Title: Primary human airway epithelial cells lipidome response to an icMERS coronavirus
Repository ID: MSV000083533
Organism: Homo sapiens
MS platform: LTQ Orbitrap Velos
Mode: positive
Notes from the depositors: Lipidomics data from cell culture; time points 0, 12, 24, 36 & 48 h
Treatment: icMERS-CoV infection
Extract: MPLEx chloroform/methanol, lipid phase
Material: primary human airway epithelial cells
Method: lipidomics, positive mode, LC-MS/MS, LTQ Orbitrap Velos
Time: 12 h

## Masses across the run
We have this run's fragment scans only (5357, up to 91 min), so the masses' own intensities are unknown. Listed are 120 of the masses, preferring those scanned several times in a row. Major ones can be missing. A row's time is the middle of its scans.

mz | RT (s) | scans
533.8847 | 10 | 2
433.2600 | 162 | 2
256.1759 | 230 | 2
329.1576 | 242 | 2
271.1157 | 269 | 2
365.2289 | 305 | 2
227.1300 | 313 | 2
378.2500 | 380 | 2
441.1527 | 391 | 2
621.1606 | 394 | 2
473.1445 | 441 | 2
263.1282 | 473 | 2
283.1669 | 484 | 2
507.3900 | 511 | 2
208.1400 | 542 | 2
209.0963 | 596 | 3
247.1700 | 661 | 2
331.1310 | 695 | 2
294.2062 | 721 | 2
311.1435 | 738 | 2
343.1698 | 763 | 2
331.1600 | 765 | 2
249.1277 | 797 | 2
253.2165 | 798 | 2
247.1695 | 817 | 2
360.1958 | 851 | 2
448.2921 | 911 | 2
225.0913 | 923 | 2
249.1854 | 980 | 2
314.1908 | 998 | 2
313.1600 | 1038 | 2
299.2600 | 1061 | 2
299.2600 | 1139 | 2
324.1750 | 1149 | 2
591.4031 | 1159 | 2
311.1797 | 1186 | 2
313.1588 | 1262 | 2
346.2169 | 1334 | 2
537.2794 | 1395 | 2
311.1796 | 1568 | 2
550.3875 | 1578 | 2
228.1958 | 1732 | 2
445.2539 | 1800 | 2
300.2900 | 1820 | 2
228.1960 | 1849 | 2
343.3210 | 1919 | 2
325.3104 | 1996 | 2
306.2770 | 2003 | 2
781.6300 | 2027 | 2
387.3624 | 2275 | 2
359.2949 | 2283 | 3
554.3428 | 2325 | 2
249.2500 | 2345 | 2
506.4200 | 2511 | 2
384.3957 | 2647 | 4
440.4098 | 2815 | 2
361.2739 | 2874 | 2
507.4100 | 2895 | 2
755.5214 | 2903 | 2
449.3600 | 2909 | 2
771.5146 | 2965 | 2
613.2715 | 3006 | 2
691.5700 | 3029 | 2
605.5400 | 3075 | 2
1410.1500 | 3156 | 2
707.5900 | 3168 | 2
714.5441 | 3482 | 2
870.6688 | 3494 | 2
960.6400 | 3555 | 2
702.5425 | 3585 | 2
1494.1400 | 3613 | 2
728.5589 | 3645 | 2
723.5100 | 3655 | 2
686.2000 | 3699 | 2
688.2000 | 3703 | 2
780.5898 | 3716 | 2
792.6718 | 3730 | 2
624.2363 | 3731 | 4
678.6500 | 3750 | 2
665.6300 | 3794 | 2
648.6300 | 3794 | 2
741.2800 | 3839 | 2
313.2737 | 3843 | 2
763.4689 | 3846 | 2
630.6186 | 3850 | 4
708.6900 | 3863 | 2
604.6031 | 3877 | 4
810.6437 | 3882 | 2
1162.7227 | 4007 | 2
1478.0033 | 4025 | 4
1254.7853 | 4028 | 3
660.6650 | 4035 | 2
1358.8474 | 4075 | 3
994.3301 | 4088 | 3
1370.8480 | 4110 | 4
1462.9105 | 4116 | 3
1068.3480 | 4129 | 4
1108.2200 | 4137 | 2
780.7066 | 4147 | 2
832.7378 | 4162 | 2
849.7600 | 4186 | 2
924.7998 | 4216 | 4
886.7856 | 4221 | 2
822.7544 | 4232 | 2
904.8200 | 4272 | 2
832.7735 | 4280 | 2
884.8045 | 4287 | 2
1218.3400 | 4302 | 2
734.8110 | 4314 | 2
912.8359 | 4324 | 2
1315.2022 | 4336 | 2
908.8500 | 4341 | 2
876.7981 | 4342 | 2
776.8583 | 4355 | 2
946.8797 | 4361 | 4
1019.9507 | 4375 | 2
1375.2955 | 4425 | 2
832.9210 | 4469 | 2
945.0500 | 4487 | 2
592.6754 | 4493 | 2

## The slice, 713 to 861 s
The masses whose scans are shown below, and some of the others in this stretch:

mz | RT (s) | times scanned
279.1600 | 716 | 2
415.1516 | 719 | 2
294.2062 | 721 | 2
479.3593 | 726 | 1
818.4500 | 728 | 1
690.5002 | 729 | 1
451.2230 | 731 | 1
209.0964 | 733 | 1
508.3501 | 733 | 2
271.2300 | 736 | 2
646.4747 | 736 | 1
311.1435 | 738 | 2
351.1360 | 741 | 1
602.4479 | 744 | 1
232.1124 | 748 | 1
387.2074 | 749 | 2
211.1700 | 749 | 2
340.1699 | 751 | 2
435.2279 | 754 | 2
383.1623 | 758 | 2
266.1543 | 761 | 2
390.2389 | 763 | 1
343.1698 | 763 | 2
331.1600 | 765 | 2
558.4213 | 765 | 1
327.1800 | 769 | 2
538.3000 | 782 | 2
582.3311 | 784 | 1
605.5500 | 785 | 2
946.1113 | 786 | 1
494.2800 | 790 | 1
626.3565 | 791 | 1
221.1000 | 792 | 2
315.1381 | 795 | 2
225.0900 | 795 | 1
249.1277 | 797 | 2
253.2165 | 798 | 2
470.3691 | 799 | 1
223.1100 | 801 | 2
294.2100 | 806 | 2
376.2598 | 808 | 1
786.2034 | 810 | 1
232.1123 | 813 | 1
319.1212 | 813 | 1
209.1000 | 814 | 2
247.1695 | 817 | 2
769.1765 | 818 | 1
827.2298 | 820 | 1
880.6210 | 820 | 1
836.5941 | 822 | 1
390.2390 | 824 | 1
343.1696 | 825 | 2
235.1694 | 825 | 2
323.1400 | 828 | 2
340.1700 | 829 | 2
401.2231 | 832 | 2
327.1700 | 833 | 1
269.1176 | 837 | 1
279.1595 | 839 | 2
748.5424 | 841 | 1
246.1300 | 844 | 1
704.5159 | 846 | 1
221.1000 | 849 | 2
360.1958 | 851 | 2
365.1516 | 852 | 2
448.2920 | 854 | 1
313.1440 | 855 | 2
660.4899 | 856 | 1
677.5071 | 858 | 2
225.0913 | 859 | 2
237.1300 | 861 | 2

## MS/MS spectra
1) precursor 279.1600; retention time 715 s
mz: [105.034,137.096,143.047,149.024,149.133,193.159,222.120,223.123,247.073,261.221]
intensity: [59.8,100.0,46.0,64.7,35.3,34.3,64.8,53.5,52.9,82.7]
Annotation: Ion formula probably C16H23O4+.
Peaks:
  m/z 105.034 C7H5O+
  m/z 137.096 C9H13O+
  m/z 149.024 C8H5O3+
  m/z 149.133 C11H17+
  m/z 193.159 C13H21O+ loss of C3H2O3

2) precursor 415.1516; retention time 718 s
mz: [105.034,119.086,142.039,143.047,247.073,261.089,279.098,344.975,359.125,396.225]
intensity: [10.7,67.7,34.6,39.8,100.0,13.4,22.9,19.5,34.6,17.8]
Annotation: Fragments with one fitting formula: 119.086 C9H11+. Formula candidates: C24H24NaO5+ 0.18. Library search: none.

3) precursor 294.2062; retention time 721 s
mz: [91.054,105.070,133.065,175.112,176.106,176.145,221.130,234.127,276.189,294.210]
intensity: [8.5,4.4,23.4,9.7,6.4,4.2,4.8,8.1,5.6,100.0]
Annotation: Formula candidates: C17H28NO3+ 0.51. The first would be C17H27NO3 as [M+H]+. Under C17H28NO3+: fragment formulas: 176.106 C11H14NO+, 175.112 C12H15O+, 133.065 C9H9O+, 105.070 C8H9+, 91.054 C7H7+. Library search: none.

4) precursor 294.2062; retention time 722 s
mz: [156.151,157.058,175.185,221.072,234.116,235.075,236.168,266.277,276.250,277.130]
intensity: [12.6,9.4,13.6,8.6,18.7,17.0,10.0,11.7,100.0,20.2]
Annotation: Ion formula probably C17H28NO3+. Much of the strong signal is not assigned to this ion.

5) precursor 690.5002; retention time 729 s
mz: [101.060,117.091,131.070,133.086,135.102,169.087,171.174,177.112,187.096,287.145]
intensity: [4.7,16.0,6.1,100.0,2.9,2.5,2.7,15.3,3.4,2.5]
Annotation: [M+NH4]+ of C33H68O13; best candidate, uncertain: CCCCCCCCCOCCOCCOCCOCCOCCOCCOCCOCCOCCOCCOCCOCCO.
Candidates for C33H68O13 [M+NH4]+, with the chance of each:
  CCCCCCCCCOCCOCCOCCOCCOCCOCCOCCOCCOCCOCCOCCOCCO (65%)
  not listed (35%)
Peaks:
  m/z 101.060 C5H9O2+
  m/z 117.091 C6H13O2+
  m/z 131.070 C6H11O3+
  m/z 133.086 C6H13O3+
  m/z 177.112 C8H17O4+

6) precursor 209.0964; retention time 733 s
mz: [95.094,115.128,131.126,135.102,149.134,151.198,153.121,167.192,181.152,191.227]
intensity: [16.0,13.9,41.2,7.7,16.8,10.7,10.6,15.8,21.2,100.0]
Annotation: Ion formula C15H13O+; adduct and structure open. A better scan would help confirm this. Much of the strong signal is not assigned to this ion.

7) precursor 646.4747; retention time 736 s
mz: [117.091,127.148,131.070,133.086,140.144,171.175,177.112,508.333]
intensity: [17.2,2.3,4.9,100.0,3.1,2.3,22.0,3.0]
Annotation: [M+NH4]+ of C31H64O12; best candidate, uncertain: CCCCCCCCCOCCOCCOCCOCCOCCOCCOCCOCCOCCOCCOCCO. Likely class: Organooxygen compounds.
Candidates for C31H64O12 [M+NH4]+, with the chance of each:
  CCCCCCCCCOCCOCCOCCOCCOCCOCCOCCOCCOCCOCCOCCO (60%)
  not listed (40%)
Peaks:
  m/z 117.091 C6H13O2+
  m/z 131.070 C6H11O3+
  m/z 133.086 C6H13O3+
  m/z 177.112 C8H17O4+

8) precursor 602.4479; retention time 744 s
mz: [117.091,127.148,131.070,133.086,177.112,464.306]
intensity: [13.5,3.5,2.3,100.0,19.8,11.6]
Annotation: [M+NH4]+ of C29H60O11; best candidate, uncertain: CCCCCCCCCOCCOCCOCCOCCOCCOCCOCCOCCOCCOCCO.
Candidates for C29H60O11 [M+NH4]+, with the chance of each:
  CCCCCCCCCOCCOCCOCCOCCOCCOCCOCCOCCOCCOCCO (60%)
  not listed (40%)
Peaks:
  m/z 117.091 C6H13O2+
  m/z 133.086 C6H13O3+
  m/z 177.112 C8H17O4+

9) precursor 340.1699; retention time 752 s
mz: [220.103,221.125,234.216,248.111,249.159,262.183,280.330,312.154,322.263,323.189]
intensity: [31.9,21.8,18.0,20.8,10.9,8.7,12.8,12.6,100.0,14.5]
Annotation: Ion formula C24H22NO+; adduct and structure open. A better scan would help confirm this.

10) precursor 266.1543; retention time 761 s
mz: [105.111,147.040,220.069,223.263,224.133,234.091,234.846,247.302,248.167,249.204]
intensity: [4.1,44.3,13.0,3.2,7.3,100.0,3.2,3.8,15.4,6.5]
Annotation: Ion formula C18H20NO+; adduct and structure open. A better scan would help confirm this. Much of the strong signal is not assigned to this ion.

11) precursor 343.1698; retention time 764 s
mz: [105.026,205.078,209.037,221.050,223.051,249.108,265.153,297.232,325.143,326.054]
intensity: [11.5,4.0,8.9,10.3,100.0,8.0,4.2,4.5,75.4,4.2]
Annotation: Ion formula probably C24H23O2+. A better scan would help confirm this. Much of the strong signal is not assigned to this ion.

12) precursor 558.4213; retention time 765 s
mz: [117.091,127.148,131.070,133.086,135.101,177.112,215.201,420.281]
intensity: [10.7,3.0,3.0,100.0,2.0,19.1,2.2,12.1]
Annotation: [M+NH4]+ of C27H56O10; best candidate, uncertain: CCCCCCCCCOCCOCCOCCOCCOCCOCCOCCOCCOCCO. Likely class: Organooxygen compounds.
Candidates for C27H56O10 [M+NH4]+, with the chance of each:
  CCCCCCCCCOCCOCCOCCOCCOCCOCCOCCOCCOCCO (61%)
  not listed (39%)
Peaks:
  m/z 117.091 C6H13O2+
  m/z 133.086 C6H13O3+
  m/z 177.112 C8H17O4+

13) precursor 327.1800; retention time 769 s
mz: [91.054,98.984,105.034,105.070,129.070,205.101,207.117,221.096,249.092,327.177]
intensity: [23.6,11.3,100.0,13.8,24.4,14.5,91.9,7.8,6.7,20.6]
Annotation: Formula candidates: C17H27O6+ 0.62. The first would be C17H26O6 as [M+H]+. Under C17H27O6+: assigned ions: 207.117 C16H15+, 129.070 C10H9+, 105.070 C8H9+, 105.034 C7H5O+, 91.054 C7H7+. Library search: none.

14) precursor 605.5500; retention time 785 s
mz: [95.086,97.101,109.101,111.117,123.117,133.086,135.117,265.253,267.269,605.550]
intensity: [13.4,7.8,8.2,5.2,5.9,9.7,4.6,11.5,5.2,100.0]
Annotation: C39H73O4+; most likely C39H74O5 as [M+H-H2O]+. No structure assigned. Likely class: Glycerolipids.
Peaks:
  m/z 95.086 C7H11+
  m/z 97.101 C7H13+
  m/z 109.101 C8H13+
  m/z 111.117 C8H15+
  m/z 123.117 C9H15+
  m/z 135.117 C10H15+
  m/z 265.253 C18H33O+
  m/z 267.269 C18H35O+
  m/z 605.550 precursor

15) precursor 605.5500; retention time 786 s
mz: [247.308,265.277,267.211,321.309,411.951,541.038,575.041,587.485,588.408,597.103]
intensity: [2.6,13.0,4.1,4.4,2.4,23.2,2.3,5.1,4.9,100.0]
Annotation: Ion formula C39H73O4+; adduct and structure open. A better scan would help confirm this. Much of the strong signal is not assigned to this ion.

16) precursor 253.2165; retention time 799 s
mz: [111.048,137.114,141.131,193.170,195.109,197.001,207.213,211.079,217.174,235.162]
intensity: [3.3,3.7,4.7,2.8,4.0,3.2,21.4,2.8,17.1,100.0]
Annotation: Ion formula C16H29O2+; adduct and structure open. A better scan would help confirm this. Much of the strong signal is not assigned to this ion.

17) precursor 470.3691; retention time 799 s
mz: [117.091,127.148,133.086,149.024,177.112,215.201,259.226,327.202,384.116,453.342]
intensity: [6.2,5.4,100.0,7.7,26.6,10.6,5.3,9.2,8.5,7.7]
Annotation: [M+NH4]+ of C23H48O8; best candidate, uncertain: CCCCCCCCCOCCOCCOCCOCCOCCOCCOCCO. Likely class: Organooxygen compounds.
Candidates for C23H48O8 [M+NH4]+, with the chance of each:
  CCCCCCCCCOCCOCCOCCOCCOCCOCCOCCO (53%)
  not listed (47%)
Peaks:
  m/z 117.091 C6H13O2+
  m/z 127.148 C9H19+
  m/z 133.086 C6H13O3+
  m/z 177.112 C8H17O4+
  m/z 215.201 C13H27O2+
  m/z 327.202 C14H31O8+
  m/z 453.342 C23H49O8+ loss of NH3

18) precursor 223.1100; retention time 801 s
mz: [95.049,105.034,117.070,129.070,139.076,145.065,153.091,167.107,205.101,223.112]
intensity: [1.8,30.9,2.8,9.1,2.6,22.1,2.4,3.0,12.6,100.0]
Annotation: C16H15O+; most likely C16H14O as [M+H]+. No structure assigned.
Candidates for C16H14O [M+H]+, with the chance of each:
  Dypnone, CC(=CC(=O)c1ccccc1)c1ccccc1 (7%)
  3-(4-methylphenyl)-1-phenylprop-2-en-1-one, Cc1ccc(C=CC(=O)c2ccccc2)cc1 (7%)
  3-cyclohepta-1,3,6-trien-1-yl-1-phenylprop-2-en-1-one, O=C(C=CC1=CC=CCC=C1)c1ccccc1 (7%)
  3-cyclohepta-1,4,6-trien-1-yl-1-phenylprop-2-en-1-one, O=C(C=CC1=CCC=CC=C1)c1ccccc1 (3%)
  not listed (76%)
Peaks:
  m/z 95.049 C6H7O+
  m/z 105.034 C7H5O+
  m/z 117.070 C9H9+
  m/z 129.070 C10H9+ loss of C6H6O
  m/z 145.065 C10H9O+ loss of C6H6
  m/z 205.101 C16H13+ loss of H2O
  m/z 223.112 precursor

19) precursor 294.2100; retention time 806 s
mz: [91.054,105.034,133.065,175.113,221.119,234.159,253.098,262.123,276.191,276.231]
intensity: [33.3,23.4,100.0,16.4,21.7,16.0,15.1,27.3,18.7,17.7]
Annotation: Fragments with one fitting formula: 91.054 C7H7+. Commonly read as 91.054 (benzyl or tropylium), though other structures fit. No formula scored well. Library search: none.

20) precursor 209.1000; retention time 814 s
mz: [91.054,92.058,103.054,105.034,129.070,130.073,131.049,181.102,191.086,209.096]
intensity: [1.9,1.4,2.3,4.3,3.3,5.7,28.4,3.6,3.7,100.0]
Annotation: Formula candidates: C12H17OS+ 0.59. Under C12H17OS+: peaks explained: 131.049 C9H7O+, 129.070 C10H9+, 105.034 C7H5O+, 103.054 C8H7+, 91.054 C7H7+. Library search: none.

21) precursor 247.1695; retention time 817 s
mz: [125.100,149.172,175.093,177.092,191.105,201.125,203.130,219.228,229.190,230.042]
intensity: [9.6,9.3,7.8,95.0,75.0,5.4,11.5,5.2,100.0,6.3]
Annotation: Ion formula C16H23O2+; adduct and structure open. A better scan would help confirm this.

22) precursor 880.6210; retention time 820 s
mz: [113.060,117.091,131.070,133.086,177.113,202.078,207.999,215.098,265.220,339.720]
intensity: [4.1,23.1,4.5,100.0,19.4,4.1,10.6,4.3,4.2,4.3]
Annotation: Fragments with one fitting formula: 133.086 C6H13O3+, 117.091 C6H13O2+. Commonly read as 133.086 (polyethylene glycol unit), though other structures fit. No formula scored well. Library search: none.

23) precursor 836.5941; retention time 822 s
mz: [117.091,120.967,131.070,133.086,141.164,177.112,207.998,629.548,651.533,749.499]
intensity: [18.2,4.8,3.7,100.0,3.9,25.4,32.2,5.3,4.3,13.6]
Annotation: Tentatively CCCCCCCCCCOCCOCCOCCOCCOCCOCCOCCOCCOCCOCCOCCOCCOCCOCCOCCO or a related isomer (C40H82O16, [M+NH4]+). Likely class: Organooxygen compounds.
Peaks:
  m/z 117.091 C6H13O2+
  m/z 133.086 C6H13O3+
  m/z 177.112 C8H17O4+

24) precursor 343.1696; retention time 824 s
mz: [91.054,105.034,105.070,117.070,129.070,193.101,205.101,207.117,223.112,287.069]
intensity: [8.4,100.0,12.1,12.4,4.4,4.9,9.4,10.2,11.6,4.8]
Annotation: C24H23O2+; most likely C24H22O2 as [M+H]+. No structure assigned.
Candidates for C24H22O2 [M+H]+, with the chance of each:
  1,3,6-triphenylhexane-1,6-dione, O=C(CCC(CC(=O)c1ccccc1)c1ccccc1)c1ccccc1 (9%)
  O=C(CC(C(=O)CCc1ccccc1)c1ccccc1)c1ccccc1 (in silico) (5%)
  not listed (86%)
Peaks:
  m/z 91.054 C7H7+
  m/z 105.034 C7H5O+
  m/z 105.070 C8H9+
  m/z 117.070 C9H9+
  m/z 129.070 C10H9+
  m/z 193.101 C15H13+
  m/z 205.101 C16H13+
  m/z 207.117 C16H15+
  m/z 223.112 C16H15O+

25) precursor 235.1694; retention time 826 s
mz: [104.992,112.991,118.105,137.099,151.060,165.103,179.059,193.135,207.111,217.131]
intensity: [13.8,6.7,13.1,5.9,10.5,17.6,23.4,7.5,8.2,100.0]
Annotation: Ion formula C15H23O2+; adduct and structure open. A better scan would help confirm this. Much of the strong signal is not assigned to this ion.

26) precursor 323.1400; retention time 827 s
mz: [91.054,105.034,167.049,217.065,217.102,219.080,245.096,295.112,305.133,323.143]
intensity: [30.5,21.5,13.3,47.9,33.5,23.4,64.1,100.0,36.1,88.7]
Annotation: Fragments with one fitting formula: 91.054 C7H7+. Commonly read as 91.054 (benzyl or tropylium), though other structures fit. No formula scored well. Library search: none.

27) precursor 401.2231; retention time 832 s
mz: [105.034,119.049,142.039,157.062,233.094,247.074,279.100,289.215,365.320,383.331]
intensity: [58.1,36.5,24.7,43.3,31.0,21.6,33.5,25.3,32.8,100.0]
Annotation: No formula scored well. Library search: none.

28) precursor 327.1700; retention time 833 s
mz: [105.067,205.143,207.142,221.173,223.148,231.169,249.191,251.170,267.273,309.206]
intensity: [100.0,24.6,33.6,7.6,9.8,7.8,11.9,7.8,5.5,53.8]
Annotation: Ion formula probably C19H23N2O3+. Much of the strong signal is not assigned to this ion.

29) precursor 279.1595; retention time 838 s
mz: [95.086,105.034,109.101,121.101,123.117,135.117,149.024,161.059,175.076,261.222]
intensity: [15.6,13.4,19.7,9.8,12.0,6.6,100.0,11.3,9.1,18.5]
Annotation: C16H23O4+; most likely C16H22O4 as [M+H]+. No structure assigned.
Candidates for C16H22O4 [M+H]+, with the chance of each:
  Dibutyl phthalate, CCCCOC(=O)c1ccccc1C(=O)OCCCC (15%)
  Octyl hydrogen phthalate, CCCCCCCCOC(=O)c1ccccc1C(=O)O (4%)
  not listed (81%)
Peaks:
  m/z 95.086 C7H11+
  m/z 105.034 C7H5O+
  m/z 109.101 C8H13+
  m/z 121.101 C9H13+
  m/z 123.117 C9H15+
  m/z 135.117 C10H15+
  m/z 149.024 C8H5O3+
  m/z 161.059 C10H9O2+
  m/z 175.076 C11H11O2+

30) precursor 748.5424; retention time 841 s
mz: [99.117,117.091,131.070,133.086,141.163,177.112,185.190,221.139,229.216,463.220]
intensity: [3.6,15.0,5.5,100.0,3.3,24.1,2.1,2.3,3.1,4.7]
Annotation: Tentatively CCCCCCCCCCOCCOCCOCCOCCOCCOCCOCCOCCOCCOCCOCCOCCOCCO or a related isomer (C36H74O14, [M+NH4]+). Likely class: Organooxygen compounds.
Peaks:
  m/z 117.091 C6H13O2+
  m/z 131.070 C6H11O3+
  m/z 133.086 C6H13O3+
  m/z 177.112 C8H17O4+

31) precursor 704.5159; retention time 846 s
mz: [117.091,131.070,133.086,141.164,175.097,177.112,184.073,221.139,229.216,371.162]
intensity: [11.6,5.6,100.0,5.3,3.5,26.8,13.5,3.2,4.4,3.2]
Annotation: Tentatively CCCCCCCCCCOCCOCCOCCOCCOCCOCCOCCOCCOCCOCCOCCOCCO or a related isomer (C34H70O13, [M+NH4]+). Likely class: Organooxygen compounds.
Peaks:
  m/z 117.091 C6H13O2+
  m/z 131.070 C6H11O3+
  m/z 133.086 C6H13O3+
  m/z 141.164 C10H21+
  m/z 177.112 C8H17O4+
  m/z 229.216 C14H29O2+

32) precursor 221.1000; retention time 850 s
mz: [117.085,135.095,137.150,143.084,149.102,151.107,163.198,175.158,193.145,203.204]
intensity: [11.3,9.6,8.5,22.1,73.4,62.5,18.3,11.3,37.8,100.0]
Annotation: Fragments with one fitting formula: 151.107 C5H15N2O3+. No formula scored well. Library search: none.

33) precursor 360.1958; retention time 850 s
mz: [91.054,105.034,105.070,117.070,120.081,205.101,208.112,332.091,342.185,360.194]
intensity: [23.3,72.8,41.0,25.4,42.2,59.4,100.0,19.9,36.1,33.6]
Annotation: Ion formula probably C24H26NO2+. A better scan would help confirm this.
Peaks:
  m/z 91.054 C7H7+
  m/z 105.034 C7H5O+
  m/z 105.070 C8H9+
  m/z 117.070 C9H9+
  m/z 120.081 C8H10N+
  m/z 205.101 C16H13+
  m/z 208.112 C15H14N+
  m/z 342.185 C24H24NO+ loss of H2O
  m/z 360.194 precursor

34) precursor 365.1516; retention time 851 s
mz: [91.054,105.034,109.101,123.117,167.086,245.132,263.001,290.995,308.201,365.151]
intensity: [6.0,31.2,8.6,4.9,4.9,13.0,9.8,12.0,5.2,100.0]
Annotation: Fragments with one fitting formula: 123.117 C9H15+, 109.101 C8H13+, 91.054 C7H7+. Commonly read as 91.054 (benzyl or tropylium), though other structures fit. No formula scored well. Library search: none.

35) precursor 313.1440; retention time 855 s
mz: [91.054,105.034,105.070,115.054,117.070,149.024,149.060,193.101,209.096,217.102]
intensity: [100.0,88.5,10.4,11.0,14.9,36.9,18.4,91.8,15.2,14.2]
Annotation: C19H21O4+; most likely C19H20O4 as [M+H]+. No structure assigned. Likely class: Benzene and substituted derivatives.
Peaks:
  m/z 91.054 C7H7+
  m/z 105.034 C7H5O+
  m/z 105.070 C8H9+
  m/z 115.054 C9H7+
  m/z 117.070 C9H9+
  m/z 149.024 C8H5O3+
  m/z 149.060 C9H9O2+
  m/z 193.101 C15H13+
  m/z 209.096 C15H13O+
  m/z 217.102 C17H13+

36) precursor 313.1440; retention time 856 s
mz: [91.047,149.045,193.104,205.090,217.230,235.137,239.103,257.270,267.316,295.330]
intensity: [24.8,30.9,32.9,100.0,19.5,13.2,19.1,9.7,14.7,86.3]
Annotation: Ion formula C19H21O4+; adduct and structure open. A better scan would help confirm this. Much of the strong signal is not assigned to this ion.

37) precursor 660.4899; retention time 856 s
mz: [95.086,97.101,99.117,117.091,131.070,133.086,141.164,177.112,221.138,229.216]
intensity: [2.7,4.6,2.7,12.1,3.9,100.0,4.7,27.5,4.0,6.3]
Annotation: Tentatively CCCCCCCCCCOCCOCCOCCOCCOCCOCCOCCOCCOCCOCCOCCO or a related isomer (C32H66O12, [M+NH4]+). Likely class: Organooxygen compounds.
Peaks:
  m/z 97.101 C7H13+
  m/z 117.091 C6H13O2+
  m/z 133.086 C6H13O3+
  m/z 141.164 C10H21+
  m/z 177.112 C8H17O4+
  m/z 229.216 C14H29O2+

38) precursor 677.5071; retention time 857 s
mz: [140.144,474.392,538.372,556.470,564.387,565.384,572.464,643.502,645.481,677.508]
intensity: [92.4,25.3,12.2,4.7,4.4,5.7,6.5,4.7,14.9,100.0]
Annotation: Neutral losses: CH4O to 645.481. Fragments with one fitting formula: 140.144 C9H18N+. Formula candidates: C37H70N2NaO7+ 0.25. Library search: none.

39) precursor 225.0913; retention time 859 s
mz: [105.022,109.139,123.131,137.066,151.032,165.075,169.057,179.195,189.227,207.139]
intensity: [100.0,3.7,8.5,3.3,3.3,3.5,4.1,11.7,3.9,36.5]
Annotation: Ion formula C15H13O2+; adduct and structure open. A better scan would help confirm this. Much of the strong signal is not assigned to this ion.

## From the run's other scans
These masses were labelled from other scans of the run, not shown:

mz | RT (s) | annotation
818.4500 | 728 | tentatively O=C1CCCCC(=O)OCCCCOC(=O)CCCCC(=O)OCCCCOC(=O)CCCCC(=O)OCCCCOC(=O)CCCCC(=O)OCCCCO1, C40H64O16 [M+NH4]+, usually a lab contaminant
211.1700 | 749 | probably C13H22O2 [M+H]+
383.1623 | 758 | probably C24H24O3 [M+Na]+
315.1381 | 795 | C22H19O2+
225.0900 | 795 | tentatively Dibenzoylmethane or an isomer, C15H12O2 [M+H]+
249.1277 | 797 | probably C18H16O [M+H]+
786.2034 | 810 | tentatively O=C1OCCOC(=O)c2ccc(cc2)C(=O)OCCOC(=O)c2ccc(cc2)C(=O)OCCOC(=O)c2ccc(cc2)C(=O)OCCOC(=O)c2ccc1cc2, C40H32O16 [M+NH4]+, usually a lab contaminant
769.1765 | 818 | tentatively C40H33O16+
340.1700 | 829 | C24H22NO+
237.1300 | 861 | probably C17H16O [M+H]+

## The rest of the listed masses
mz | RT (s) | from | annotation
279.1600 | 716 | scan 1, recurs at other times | tentatively C16H23O4+ (perhaps background, or a peak's tail)
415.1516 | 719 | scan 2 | not assigned
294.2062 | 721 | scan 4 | tentatively C17H28NO3+ (the spectrum may be mixed)
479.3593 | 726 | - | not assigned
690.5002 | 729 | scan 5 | tentatively CCCCCCCCCOCCOCCOCCOCCOCCOCCOCCOCCOCCOCCOCCOCCO, C33H68O13 [M+NH4]+, usually a lab contaminant
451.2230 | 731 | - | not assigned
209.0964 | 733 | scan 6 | probably C15H13O+ (the spectrum may be mixed)
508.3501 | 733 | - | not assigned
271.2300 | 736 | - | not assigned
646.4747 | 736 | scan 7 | tentatively CCCCCCCCCOCCOCCOCCOCCOCCOCCOCCOCCOCCOCCOCCO, C31H64O12 [M+NH4]+, usually a lab contaminant
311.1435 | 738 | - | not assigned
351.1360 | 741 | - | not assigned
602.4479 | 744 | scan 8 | tentatively CCCCCCCCCOCCOCCOCCOCCOCCOCCOCCOCCOCCOCCO, C29H60O11 [M+NH4]+, usually a lab contaminant
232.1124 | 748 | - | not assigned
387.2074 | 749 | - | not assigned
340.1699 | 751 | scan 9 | probably C24H22NO+
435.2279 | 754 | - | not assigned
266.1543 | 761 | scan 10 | probably C18H20NO+ (the spectrum may be mixed)
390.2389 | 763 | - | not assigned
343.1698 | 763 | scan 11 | tentatively C24H23O2+ (the spectrum may be mixed)
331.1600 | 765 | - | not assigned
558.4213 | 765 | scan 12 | tentatively CCCCCCCCCOCCOCCOCCOCCOCCOCCOCCOCCOCCO, C27H56O10 [M+NH4]+, usually a lab contaminant
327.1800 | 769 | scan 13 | not assigned
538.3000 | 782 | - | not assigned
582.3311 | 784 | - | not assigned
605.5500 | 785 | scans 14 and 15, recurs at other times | probably C39H74O5 [M+H-H2O]+ (perhaps background, or a peak's tail)
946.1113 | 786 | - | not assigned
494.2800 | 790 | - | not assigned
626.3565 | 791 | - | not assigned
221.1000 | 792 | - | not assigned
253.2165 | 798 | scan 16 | probably C16H29O2+ (the spectrum may be mixed)
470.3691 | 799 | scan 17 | tentatively CCCCCCCCCOCCOCCOCCOCCOCCOCCOCCO, C23H48O8 [M+NH4]+, usually a lab contaminant
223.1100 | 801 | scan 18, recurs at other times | probably C16H14O [M+H]+ (perhaps background, or a peak's tail)
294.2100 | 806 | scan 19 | not assigned
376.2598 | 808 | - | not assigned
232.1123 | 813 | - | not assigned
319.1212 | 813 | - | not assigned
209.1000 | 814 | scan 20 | not assigned
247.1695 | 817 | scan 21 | probably C16H23O2+
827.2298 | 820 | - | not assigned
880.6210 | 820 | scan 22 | not assigned
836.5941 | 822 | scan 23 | tentatively CCCCCCCCCCOCCOCCOCCOCCOCCOCCOCCOCCOCCOCCOCCOCCOCCOCCOCCO or an isomer, C40H82O16 [M+NH4]+, usually a lab contaminant
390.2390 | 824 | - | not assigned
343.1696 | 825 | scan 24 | probably C24H22O2 [M+H]+
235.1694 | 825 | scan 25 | probably C15H23O2+ (the spectrum may be mixed)
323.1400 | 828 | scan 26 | not assigned
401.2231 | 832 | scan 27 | not assigned
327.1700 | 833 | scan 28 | tentatively C19H23N2O3+ (the spectrum may be mixed)
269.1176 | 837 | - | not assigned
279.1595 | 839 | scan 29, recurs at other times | probably C16H22O4 [M+H]+ (perhaps background, or a peak's tail)
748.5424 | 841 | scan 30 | tentatively CCCCCCCCCCOCCOCCOCCOCCOCCOCCOCCOCCOCCOCCOCCOCCOCCO or an isomer, C36H74O14 [M+NH4]+, usually a lab contaminant
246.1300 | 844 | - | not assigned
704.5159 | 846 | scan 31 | tentatively CCCCCCCCCCOCCOCCOCCOCCOCCOCCOCCOCCOCCOCCOCCOCCO or an isomer, C34H70O13 [M+NH4]+, usually a lab contaminant
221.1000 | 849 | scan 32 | not assigned
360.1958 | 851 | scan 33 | tentatively C24H26NO2+
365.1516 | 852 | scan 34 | not assigned
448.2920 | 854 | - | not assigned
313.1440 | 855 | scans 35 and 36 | probably C19H20O4 [M+H]+
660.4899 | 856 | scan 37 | tentatively CCCCCCCCCCOCCOCCOCCOCCOCCOCCOCCOCCOCCOCCOCCO or an isomer, C32H66O12 [M+NH4]+, usually a lab contaminant
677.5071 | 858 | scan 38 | not assigned
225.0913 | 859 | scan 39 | probably C15H13O2+ (the spectrum may be mixed)